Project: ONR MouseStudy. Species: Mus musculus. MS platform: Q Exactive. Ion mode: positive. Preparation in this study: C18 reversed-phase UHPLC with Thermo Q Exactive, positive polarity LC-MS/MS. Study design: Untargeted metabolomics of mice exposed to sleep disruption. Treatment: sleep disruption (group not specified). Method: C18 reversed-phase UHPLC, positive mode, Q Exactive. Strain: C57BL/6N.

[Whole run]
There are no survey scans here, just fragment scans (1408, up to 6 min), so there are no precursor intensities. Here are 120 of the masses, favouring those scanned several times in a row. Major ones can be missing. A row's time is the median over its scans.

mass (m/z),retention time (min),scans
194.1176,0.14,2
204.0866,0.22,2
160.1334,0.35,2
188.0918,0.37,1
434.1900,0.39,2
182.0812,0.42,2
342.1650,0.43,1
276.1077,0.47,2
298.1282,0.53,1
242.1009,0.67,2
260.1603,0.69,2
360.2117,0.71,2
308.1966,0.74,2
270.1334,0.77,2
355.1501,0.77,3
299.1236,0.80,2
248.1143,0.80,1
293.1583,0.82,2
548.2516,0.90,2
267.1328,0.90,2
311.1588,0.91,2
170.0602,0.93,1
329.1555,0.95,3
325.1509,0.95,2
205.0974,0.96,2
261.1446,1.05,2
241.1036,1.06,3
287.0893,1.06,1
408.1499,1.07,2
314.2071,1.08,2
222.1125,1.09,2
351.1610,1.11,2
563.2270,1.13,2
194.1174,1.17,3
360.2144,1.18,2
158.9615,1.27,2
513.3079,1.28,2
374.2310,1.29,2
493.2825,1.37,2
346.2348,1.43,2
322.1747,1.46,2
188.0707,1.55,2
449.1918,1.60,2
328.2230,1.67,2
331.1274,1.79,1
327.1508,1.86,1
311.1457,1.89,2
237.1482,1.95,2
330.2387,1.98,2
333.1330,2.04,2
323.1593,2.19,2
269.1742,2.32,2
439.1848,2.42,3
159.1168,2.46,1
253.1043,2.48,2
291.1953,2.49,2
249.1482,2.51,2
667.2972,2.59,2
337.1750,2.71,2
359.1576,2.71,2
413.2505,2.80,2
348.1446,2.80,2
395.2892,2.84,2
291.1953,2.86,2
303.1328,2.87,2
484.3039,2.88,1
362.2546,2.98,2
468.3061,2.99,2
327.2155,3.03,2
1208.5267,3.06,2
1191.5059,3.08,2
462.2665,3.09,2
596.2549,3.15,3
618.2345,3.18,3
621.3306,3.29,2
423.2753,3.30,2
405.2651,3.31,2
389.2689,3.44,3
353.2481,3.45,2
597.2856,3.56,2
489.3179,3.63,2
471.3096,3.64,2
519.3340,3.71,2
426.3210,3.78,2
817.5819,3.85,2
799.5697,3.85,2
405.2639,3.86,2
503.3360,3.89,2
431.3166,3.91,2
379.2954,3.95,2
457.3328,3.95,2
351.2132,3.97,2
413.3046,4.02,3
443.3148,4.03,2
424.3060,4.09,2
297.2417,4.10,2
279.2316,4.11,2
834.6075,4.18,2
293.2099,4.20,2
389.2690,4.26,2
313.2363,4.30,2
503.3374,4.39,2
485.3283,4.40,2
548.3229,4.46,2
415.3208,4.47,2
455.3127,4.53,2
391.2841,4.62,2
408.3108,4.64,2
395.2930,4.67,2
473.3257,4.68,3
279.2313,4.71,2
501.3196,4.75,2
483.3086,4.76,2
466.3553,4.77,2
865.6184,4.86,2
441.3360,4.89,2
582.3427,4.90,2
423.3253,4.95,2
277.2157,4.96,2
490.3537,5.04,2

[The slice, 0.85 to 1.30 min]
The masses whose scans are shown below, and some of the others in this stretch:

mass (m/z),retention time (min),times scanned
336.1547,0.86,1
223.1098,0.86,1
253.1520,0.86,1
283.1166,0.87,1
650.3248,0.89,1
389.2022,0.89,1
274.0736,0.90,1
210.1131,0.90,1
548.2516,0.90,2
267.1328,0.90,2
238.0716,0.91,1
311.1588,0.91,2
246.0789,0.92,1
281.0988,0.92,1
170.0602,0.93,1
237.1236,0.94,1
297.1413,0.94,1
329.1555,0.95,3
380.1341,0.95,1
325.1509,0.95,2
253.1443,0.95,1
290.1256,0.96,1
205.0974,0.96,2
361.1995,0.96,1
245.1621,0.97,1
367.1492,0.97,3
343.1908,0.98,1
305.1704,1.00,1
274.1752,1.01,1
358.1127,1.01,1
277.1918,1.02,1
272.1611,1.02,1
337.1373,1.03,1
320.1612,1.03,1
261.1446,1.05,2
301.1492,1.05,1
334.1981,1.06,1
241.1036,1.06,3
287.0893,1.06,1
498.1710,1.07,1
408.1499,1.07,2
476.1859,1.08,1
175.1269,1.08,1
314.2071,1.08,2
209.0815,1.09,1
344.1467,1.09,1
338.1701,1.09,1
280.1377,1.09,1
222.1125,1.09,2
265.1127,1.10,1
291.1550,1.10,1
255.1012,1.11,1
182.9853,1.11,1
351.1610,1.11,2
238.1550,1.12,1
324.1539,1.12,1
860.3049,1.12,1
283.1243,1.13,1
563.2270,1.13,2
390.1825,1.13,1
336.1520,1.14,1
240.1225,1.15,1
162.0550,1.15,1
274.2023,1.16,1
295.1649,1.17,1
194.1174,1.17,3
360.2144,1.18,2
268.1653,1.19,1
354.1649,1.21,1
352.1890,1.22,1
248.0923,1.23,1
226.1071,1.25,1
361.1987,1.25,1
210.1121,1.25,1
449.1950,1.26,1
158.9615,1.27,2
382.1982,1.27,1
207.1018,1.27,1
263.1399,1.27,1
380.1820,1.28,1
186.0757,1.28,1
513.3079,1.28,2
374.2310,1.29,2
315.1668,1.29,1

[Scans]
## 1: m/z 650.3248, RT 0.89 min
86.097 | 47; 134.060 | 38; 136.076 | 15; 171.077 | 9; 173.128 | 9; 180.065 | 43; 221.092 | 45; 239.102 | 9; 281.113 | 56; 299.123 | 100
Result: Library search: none. No confident formula. Low-mass fragments fit 86.097 C5H12N+.

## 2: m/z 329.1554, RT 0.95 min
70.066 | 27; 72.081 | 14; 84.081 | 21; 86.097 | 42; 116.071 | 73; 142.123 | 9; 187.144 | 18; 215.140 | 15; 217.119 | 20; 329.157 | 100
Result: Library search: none. Tentative formulas, best first: C11H25N2O9+, score 0.29. Low-mass fragments fit 116.071 C5H10NO2+, 86.097 C5H12N+, 84.081 C5H10N+, 72.081 C4H10N+, 70.066 C4H8N+.

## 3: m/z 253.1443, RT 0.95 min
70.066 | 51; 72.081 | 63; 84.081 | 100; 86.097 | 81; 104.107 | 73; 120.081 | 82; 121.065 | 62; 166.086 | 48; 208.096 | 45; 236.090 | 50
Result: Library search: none. No confident formula. Low-mass fragments fit 120.081 C8H10N+, 104.107 C5H14NO+, 86.097 C5H12N+, 84.081 C5H10N+, 72.081 C4H10N+, 70.066 C4H8N+.

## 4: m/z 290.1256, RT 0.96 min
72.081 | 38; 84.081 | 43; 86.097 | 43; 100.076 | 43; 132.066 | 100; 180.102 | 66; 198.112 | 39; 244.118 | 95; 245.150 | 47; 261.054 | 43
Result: Tentative composition C12H20NO7+. Confidence 0.79.
Peaks: 244.118 = C11H18NO5+; 198.112 = C10H16NO3+; 180.102 = C10H14NO2+; 132.066 = C5H10NO3+; 100.076 = C5H10NO+; 86.097 = C5H12N+; 84.081 = C5H10N+; 72.081 = C4H10N+

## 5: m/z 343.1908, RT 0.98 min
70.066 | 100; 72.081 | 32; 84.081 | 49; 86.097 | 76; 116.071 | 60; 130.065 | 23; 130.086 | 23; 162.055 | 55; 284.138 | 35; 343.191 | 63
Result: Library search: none. No confident formula. Low-mass fragments fit 130.065 C9H8N+, 116.071 C5H10NO2+, 86.097 C5H12N+, 84.081 C5H10N+, 72.081 C4H10N+, 70.066 C4H8N+.

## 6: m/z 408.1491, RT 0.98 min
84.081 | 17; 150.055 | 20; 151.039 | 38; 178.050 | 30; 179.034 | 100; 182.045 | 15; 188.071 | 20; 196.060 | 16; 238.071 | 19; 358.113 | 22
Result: Ion C16H26NO11+, likely [M+H]+ of C16H25NO11; structure open. Confidence 0.88. Class: Organooxygen compounds.
Peaks: 358.113 = C15H20NO9+; 196.060 = C9H10NO4+; 188.071 = C11H10NO2+; 182.045 = C8H8NO4+; 179.034 = C9H7O4+; 178.050 = C9H8NO3+; 151.039 = C8H7O3+; 150.055 = C8H8NO2+; 84.081 = C5H10N+
Possible structures for C16H25NO11 [M+H]+ (probability): COC1(C(=O)O)CC(O)C(NC(C)=O)C(C(OC(C)=O)C(O)COC(C)=O)O1 (in silico), p=8%; COC1(C(=O)O)CC(OC(C)=O)C(NC(C)=O)C(C(O)C(O)COC(C)=O)O1, p=4%; not listed, p=88%

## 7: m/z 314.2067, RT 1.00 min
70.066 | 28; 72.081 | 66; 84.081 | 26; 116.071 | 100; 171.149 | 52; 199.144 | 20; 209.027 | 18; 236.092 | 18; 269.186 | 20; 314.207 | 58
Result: Ion C15H28N3O4+, likely [M+H]+ of C15H27N3O4; structure open. Confidence 0.79.
Peaks: 314.207 = C15H28N3O4+ precursor; 269.186 = C14H25N2O3+; 199.144 = C10H19N2O2+; 171.149 = C9H19N2O+; 116.071 = C5H10NO2+; 84.081 = C5H10N+; 72.081 = C4H10N+; 70.066 = C4H8N+
Possible structures for C15H27N3O4 [M+H]+ (probability): Val-Val-Pro, CC(C)C(N)C(=O)NC(C(=O)N1CCCC1C(=O)O)C(C)C, p=46%; not listed, p=54%

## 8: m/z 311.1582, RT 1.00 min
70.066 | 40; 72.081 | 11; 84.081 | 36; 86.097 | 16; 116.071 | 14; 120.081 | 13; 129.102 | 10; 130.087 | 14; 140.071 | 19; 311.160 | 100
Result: Tentative composition C15H23N2O5+. Confidence 0.74.
Peaks: 311.160 = C15H23N2O5+ precursor; 140.071 = C7H10NO2+; 130.087 = C6H12NO2+; 129.102 = C6H13N2O+; 120.081 = C8H10N+; 116.071 = C5H10NO2+; 86.097 = C5H12N+; 84.081 = C5H10N+; 72.081 = C4H10N+; 70.066 = C4H8N+

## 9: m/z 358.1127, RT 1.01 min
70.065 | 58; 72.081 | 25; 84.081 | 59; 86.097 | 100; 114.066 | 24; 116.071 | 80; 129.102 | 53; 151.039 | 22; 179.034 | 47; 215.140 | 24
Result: Tentative composition C15H20NO9+. The call may need more than this one scan. Confidence 0.67.
Peaks: 179.034 = C9H7O4+; 151.039 = C8H7O3+; 116.071 = C5H10NO2+; 86.097 = C5H12N+; 84.081 = C5H10N+; 72.081 = C4H10N+; 70.065 = C4H8N+

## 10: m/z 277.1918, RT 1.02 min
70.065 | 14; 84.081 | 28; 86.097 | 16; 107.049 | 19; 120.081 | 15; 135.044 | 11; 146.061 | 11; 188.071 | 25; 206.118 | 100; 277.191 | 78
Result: Tentative composition C16H25N2O2+. Confidence 0.66.
Peaks: 277.191 = C16H25N2O2+ precursor; 206.118 = C12H16NO2+; 146.061 = C9H8NO+; 135.044 = C8H7O2+; 120.081 = C8H10N+; 107.049 = C7H7O+; 86.097 = C5H12N+; 84.081 = C5H10N+; 70.065 = C4H8N+

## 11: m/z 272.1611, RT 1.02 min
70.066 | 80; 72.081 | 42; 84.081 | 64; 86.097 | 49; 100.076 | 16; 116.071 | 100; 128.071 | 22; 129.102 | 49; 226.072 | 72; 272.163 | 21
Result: Ion C12H22N3O4+, likely [M+H]+ of C12H21N3O4; structure open. This scan alone may not settle the call. Confidence 0.81.
Peaks: 272.163 = C12H22N3O4+ precursor; 129.102 = C6H13N2O+; 128.071 = C6H10NO2+; 116.071 = C5H10NO2+; 100.076 = C5H10NO+; 86.097 = C5H12N+; 84.081 = C5H10N+; 72.081 = C4H10N+; 70.066 = C4H8N+
Possible structures for C12H21N3O4 [M+H]+ (probability): Val-Gly-Pro, CC(C)C(N)C(=O)NCC(=O)N1CCCC1C(=O)O, p=7%; Gly-Val-Pro, CC(C)C(NC(=O)CN)C(=O)N1CCCC1C(=O)O, p=7%; not listed, p=86%

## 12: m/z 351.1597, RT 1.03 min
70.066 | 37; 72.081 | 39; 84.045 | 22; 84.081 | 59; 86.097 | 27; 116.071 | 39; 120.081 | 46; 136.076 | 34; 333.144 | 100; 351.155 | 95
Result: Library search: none. No confident formula. Low-mass fragments fit 136.076 C8H10NO+, 120.081 C8H10N+, 116.071 C5H10NO2+, 86.097 C5H12N+, 84.081 C5H10N+, 84.045 C4H6NO+, 72.081 C4H10N+, 70.066 C4H8N+.

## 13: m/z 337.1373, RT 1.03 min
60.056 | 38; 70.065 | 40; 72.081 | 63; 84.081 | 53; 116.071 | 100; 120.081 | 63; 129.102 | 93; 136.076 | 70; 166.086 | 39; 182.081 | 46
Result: Tentative composition C14H22N2NaO6+. This ion alone may not settle the call. Confidence 0.85.
Peaks: 182.081 = C9H12NO3+; 166.086 = C9H12NO2+; 136.076 = C8H10NO+; 129.102 = C6H13N2O+; 120.081 = C8H10N+; 116.071 = C5H10NO2+; 84.081 = C5H10N+; 72.081 = C4H10N+; 70.065 = C4H8N+

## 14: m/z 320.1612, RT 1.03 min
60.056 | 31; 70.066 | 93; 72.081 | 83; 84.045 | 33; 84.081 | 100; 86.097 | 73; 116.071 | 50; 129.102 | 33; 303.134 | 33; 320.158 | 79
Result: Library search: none. Tentative formulas, best first: C16H22N3O4+, score 0.76. If C16H22N3O4+: fragments: 303.134 C16H19N2O4+, 129.102 C6H13N2O+, 116.071 C5H10NO2+, 86.097 C5H12N+, 84.081 C5H10N+, 84.045 C4H6NO+, 72.081 C4H10N+, 70.066 C4H8N+. Precursor loses NH3 to 303.134.

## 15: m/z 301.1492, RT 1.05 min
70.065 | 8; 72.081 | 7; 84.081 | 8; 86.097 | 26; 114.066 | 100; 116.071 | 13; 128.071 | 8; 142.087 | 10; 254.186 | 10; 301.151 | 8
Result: Ion C12H21N4O5+, likely [M+H]+ of C12H20N4O5; structure open. Confidence 0.84.
Peaks: 301.151 = C12H21N4O5+ precursor; 142.087 = C7H12NO2+; 128.071 = C6H10NO2+; 114.066 = C4H8N3O+; 86.097 = C5H12N+; 84.081 = C5H10N+; 72.081 = C4H10N+; 70.065 = C4H8N+

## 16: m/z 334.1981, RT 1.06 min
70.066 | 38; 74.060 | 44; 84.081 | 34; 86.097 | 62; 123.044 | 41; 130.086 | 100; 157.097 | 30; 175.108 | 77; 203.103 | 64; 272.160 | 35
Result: Tentatively Thr-Thr-Leu, CC(C)CC(NC(=O)C(NC(=O)C(N)C(C)O)C(C)O)C(=O)O or a related isomer (C14H27N3O6, [M+H]+). Confidence 0.51.
Peaks: 272.160 = C12H22N3O4+; 203.103 = C8H15N2O4+; 175.108 = C7H15N2O3+; 157.097 = C7H13N2O2+; 130.086 = C6H12NO2+; 123.044 = C7H7O2+; 86.097 = C5H12N+; 84.081 = C5H10N+; 74.060 = C3H8NO+; 70.066 = C4H8N+
Possible structures for C14H27N3O6 [M+H]+ (probability): Thr-Thr-Leu, CC(C)CC(NC(=O)C(NC(=O)C(N)C(C)O)C(C)O)C(=O)O, p=15%; Thr-Thr-Ile, CCC(C)C(NC(=O)C(NC(=O)C(N)C(C)O)C(C)O)C(=O)O, p=11%; not listed, p=74%

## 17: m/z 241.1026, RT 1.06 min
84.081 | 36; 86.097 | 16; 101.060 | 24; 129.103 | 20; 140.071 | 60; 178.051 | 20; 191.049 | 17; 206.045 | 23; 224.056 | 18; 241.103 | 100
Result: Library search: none. Tentative formulas, best first: C7H17N2O7+, score 0.12. Low-mass fragments fit 129.103 C6H13N2O+, 86.097 C5H12N+, 84.081 C5H10N+.

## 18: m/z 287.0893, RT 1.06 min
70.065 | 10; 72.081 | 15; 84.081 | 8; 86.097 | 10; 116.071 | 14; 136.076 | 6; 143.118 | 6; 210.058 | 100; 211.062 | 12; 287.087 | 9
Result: Tentative composition C16H15O5+. This scan alone may not settle the call. Much of the strong signal is not assigned to this ion.

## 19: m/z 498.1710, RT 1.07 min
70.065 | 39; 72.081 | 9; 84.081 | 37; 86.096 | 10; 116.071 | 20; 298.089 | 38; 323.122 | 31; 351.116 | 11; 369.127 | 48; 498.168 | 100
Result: Tentatively (anNAM)-Ae, CC(=O)NC1C2OCC(O2)C(O)C1OC(C)C(=O)NC(C)C(=O)NC(CCC(=O)O)C(=O)O or a related isomer (C19H29N3O11, [M+Na]+). Confidence 0.52. Class: Carboxylic acids and derivatives. This ion alone may not settle the call.
Peaks: 498.168 = C19H29N3NaO11+ precursor; 369.127 = C14H22N2NaO8+; 351.116 = C14H20N2NaO7+; 323.122 = C13H20N2NaO6+; 116.071 = C5H10NO2+; 86.096 = C5H12N+; 84.081 = C5H10N+; 72.081 = C4H10N+; 70.065 = C4H8N+

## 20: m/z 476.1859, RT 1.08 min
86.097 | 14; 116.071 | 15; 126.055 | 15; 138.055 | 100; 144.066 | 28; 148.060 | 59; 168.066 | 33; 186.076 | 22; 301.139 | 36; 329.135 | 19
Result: Appears at about the same time as scan 19, and the two masses fit one molecule, C19H29N3O11, as [M+Na]+ there and [M+H]+ here. Formula C19H29N3O11, ion [M+H]+. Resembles (anNAM)-Ae (CC(=O)NC1C2OCC(O2)C(O)C1OC(C)C(=O)NC(C)C(=O)NC(CCC(=O)O)C(=O)O) but not peak for peak; possibly an isomer. Compound class: Organic acids and derivatives / Carboxylic acids and derivatives.
Peaks: 329.135 = C14H21N2O7+; 301.139 = C13H21N2O6+; 186.076 = C8H12NO4+; 168.066 = C8H10NO3+; 148.060 = C5H10NO4+; 144.066 = C6H10NO3+; 138.055 = C7H8NO2+; 126.055 = C6H8NO2+; 116.071 = C5H10NO2+

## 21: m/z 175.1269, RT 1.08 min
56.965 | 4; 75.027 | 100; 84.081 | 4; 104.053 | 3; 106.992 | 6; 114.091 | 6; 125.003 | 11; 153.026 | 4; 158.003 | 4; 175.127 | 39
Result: Ion C8H19N2S+, likely [M+H]+ of C8H18N2S; structure open. Confidence 0.70.
Peaks: 175.127 = C8H19N2S+ precursor; 75.027 = C3H7S+
Possible structures for C8H18N2S [M+H]+ (probability): N-(2-methylsulfanylethyl)piperidin-4-amine, CSCCNC1CCNCC1, p=39%; not listed, p=61%

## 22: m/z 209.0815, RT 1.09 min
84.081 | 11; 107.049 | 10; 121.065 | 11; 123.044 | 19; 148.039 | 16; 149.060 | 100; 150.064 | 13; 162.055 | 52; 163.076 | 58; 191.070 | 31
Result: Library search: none. No confident formula. Precursor loses H2O to 191.070, CH2O2 to 163.076, C2H4O2 to 149.060.

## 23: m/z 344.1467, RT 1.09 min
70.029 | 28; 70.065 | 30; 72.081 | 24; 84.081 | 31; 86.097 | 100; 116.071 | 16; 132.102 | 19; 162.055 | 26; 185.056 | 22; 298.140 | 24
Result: Tentative composition C14H22N3O7+. This scan alone may not settle the call. Confidence 0.78.
Peaks: 298.140 = C13H20N3O5+; 185.056 = C7H9N2O4+; 162.055 = C9H8NO2+; 132.102 = C6H14NO2+; 116.071 = C5H10NO2+; 86.097 = C5H12N+; 84.081 = C5H10N+; 72.081 = C4H10N+; 70.065 = C4H8N+; 70.029 = C3H4NO+

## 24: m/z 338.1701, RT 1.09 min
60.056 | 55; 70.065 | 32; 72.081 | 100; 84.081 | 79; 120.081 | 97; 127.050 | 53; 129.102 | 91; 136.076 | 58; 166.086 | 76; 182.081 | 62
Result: Tentatively Val-Gly-Tyr, CC(C)C(N)C(=O)NCC(=O)NC(Cc1ccc(O)cc1)C(=O)O or a related isomer (C16H23N3O5, [M+H]+). Confidence 0.52.
Peaks: 182.081 = C9H12NO3+; 166.086 = C9H12NO2+; 136.076 = C8H10NO+; 129.102 = C6H13N2O+; 127.050 = C5H7N2O2+; 120.081 = C8H10N+; 84.081 = C5H10N+; 72.081 = C4H10N+; 70.065 = C4H8N+
Possible structures for C16H23N3O5 [M+H]+ (probability): Val-Gly-Tyr, CC(C)C(N)C(=O)NCC(=O)NC(Cc1ccc(O)cc1)C(=O)O, p=34%; Gly-Val-Tyr, CC(C)C(NC(=O)CN)C(=O)NC(Cc1ccc(O)cc1)C(=O)O, p=8%; not listed, p=58%

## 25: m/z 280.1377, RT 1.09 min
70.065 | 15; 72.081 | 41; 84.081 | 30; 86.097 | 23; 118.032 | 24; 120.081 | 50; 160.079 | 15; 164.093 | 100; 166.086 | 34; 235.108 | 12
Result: Ion C11H22NO7+, likely [M+H]+ of C11H21NO7; structure open. This scan alone may not settle the call. Confidence 0.83.
Peaks: 166.086 = C9H12NO2+; 120.081 = C8H10N+; 86.097 = C5H12N+; 84.081 = C5H10N+; 72.081 = C4H10N+; 70.065 = C4H8N+

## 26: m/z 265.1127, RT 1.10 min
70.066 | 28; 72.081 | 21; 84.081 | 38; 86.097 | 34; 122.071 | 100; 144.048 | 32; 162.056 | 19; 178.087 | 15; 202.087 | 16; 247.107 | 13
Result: Tentative composition C12H17N4OS+. This scan alone may not settle the call. Confidence 0.79.
Peaks: 144.048 = C6H10NOS+; 122.071 = C6H8N3+; 86.097 = C5H12N+; 84.081 = C5H10N+; 72.081 = C4H10N+; 70.066 = C4H8N+

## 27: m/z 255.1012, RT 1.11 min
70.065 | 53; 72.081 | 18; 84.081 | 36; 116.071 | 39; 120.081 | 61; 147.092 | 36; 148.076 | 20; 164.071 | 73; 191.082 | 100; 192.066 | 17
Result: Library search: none. No confident formula. Low-mass fragments fit 147.092 C9H11N2+, 120.081 C8H10N+, 116.071 C5H10NO2+, 84.081 C5H10N+, 72.081 C4H10N+, 70.065 C4H8N+.

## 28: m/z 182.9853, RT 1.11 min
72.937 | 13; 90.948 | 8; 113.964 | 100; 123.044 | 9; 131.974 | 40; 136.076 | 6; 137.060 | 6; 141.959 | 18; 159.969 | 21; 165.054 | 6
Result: Likely inorganic or metal-containing ion. Confidence 0.80.

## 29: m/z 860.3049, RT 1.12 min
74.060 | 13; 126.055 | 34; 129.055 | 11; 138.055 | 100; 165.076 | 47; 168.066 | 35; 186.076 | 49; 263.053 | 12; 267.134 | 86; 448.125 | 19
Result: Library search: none. No confident formula. Low-mass fragments fit 74.060 C3H8NO+.

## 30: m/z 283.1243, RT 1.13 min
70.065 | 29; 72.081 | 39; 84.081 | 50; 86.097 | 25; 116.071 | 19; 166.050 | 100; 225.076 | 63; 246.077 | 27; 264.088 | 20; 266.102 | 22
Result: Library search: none. No confident formula. Low-mass fragments fit 116.071 C5H10NO2+, 86.097 C5H12N+, 84.081 C5H10N+, 72.081 C4H10N+, 70.065 C4H8N+.

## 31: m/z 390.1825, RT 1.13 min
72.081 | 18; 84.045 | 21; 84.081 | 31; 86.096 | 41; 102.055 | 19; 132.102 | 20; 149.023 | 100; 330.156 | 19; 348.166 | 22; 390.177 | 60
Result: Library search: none. Tentative formulas, best first: C20H25FN3O4+, score 0.17. Low-mass fragments fit 102.055 C4H8NO2+, 86.096 C5H12N+, 84.081 C5H10N+, 84.045 C4H6NO+, 72.081 C4H10N+.

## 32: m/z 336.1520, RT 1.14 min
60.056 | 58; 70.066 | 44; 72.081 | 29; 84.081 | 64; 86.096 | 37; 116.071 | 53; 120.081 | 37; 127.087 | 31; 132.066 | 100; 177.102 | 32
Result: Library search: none. Tentative formulas, best first: C14H23N3NaO5+, score 0.08. Low-mass fragments fit 132.066 C5H10NO3+, 120.081 C8H10N+, 116.071 C5H10NO2+, 86.096 C5H12N+, 84.081 C5H10N+, 72.081 C4H10N+, 70.066 C4H8N+.

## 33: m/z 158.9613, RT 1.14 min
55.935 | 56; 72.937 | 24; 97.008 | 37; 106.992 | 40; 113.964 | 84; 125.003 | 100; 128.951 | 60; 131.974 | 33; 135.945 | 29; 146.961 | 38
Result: Likely salt cluster ion. Confidence 0.80.

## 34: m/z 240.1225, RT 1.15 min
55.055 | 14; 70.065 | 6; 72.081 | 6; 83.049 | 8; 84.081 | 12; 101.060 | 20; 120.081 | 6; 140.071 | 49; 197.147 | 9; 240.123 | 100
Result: Tentative composition C12H18NO4+. This scan alone may not settle the call. Confidence 0.82.
Peaks: 240.123 = C12H18NO4+ precursor; 101.060 = C5H9O2+; 83.049 = C5H7O+; 55.055 = C4H7+

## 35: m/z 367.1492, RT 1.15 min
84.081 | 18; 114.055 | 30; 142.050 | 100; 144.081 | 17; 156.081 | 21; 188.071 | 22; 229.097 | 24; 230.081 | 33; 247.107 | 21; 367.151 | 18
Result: Ion C17H23N2O7+, likely [M+H]+ of C17H22N2O7; structure open. Confidence 0.72.
Peaks: 367.151 = C17H23N2O7+ precursor; 247.107 = C13H15N2O3+; 230.081 = C13H12NO3+; 229.097 = C13H13N2O2+; 188.071 = C11H10NO2+; 156.081 = C11H10N+; 144.081 = C10H10N+; 142.050 = C6H8NO3+; 114.055 = C5H8NO2+; 84.081 = C5H10N+

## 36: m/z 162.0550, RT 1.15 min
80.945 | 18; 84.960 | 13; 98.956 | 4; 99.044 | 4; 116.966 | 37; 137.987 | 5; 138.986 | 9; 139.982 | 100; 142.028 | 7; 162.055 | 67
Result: Probably not a sample metabolite as such: magnesium adduct ion, MgC3H12N3OS+. Confidence 0.56.

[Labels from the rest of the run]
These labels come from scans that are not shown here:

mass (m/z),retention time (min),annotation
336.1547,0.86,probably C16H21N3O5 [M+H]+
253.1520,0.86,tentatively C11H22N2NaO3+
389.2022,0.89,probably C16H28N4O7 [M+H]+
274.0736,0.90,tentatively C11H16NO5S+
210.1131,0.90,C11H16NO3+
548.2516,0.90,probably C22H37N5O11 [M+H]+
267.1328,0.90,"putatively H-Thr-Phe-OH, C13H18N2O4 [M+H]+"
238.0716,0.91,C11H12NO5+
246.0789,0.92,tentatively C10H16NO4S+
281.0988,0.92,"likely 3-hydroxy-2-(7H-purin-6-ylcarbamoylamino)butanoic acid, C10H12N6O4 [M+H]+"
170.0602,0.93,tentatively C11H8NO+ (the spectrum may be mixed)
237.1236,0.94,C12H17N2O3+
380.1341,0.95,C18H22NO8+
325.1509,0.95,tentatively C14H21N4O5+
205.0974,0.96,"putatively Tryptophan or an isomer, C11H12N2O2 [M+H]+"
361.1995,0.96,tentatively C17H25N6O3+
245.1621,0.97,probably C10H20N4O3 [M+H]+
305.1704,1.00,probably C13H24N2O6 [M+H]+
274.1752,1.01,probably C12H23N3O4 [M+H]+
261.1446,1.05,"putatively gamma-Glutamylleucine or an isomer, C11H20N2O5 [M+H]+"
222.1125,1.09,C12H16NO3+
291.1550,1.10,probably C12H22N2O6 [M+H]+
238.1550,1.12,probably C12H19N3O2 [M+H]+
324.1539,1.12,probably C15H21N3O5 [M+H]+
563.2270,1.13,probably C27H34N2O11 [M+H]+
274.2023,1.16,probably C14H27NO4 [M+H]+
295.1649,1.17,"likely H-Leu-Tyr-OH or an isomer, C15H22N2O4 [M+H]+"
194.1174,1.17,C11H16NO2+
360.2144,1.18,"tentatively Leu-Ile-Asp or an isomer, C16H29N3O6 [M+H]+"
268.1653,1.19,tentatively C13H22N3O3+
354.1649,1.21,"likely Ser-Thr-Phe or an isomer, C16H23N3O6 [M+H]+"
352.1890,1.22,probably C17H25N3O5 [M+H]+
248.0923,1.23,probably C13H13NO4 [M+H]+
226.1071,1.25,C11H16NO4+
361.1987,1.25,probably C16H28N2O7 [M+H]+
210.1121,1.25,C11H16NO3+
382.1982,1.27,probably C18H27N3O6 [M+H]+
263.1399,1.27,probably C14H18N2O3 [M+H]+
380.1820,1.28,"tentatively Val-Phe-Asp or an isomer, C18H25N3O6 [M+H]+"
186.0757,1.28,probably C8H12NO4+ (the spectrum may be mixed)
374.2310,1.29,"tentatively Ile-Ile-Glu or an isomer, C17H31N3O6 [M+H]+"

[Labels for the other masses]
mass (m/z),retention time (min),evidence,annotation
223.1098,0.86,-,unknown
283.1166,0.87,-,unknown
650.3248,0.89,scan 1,unknown
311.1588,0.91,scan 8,tentatively C15H23N2O5+
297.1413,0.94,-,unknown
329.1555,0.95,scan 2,unknown
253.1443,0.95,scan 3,unknown
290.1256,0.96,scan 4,tentatively C12H20NO7+
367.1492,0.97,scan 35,probably C17H22N2O7 [M+H]+
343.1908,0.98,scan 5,unknown
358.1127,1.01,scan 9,tentatively C15H20NO9+
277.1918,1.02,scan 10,tentatively C16H25N2O2+
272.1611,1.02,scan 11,probably C12H21N3O4 [M+H]+
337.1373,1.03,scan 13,tentatively C14H22N2NaO6+
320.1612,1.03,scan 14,unknown
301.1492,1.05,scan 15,probably C12H20N4O5 [M+H]+
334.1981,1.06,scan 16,"tentatively Thr-Thr-Leu or an isomer, C14H27N3O6 [M+H]+"
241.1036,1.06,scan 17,unknown
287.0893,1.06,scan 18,tentatively C16H15O5+ (the spectrum may be mixed)
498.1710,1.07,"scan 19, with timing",probably [M+Na]+ of the molecule that gives 476.1859 (tentatively (anNAM)-Ae or an isomer)
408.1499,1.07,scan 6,probably C16H25NO11 [M+H]+
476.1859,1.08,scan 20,"tentatively (anNAM)-Ae or an isomer, C19H29N3O11 [M+H]+"
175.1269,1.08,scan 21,probably C8H18N2S [M+H]+
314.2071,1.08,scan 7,probably C15H27N3O4 [M+H]+
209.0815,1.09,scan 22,unknown
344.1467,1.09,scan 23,tentatively C14H22N3O7+
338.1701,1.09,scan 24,"tentatively Val-Gly-Tyr or an isomer, C16H23N3O5 [M+H]+"
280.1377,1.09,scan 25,probably C11H21NO7 [M+H]+
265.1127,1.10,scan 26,tentatively C12H17N4OS+
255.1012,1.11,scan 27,unknown
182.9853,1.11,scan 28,probably an inorganic or metal-containing ion
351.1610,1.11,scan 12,unknown
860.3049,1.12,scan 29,unknown
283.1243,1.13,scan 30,unknown
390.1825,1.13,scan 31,unknown
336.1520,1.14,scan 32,unknown
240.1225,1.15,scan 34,tentatively C12H18NO4+
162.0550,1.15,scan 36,probably a magnesium adduct ion
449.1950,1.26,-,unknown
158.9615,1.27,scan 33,probably a salt cluster ion
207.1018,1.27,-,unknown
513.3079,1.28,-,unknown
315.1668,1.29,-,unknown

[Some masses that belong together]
- At 1.08 min, 2 masses probably come from one molecule, tentatively (anNAM)-Ae or an isomer (C19H29N3O11): 476.1859 [M+H]+ and 498.1710 [M+Na]+.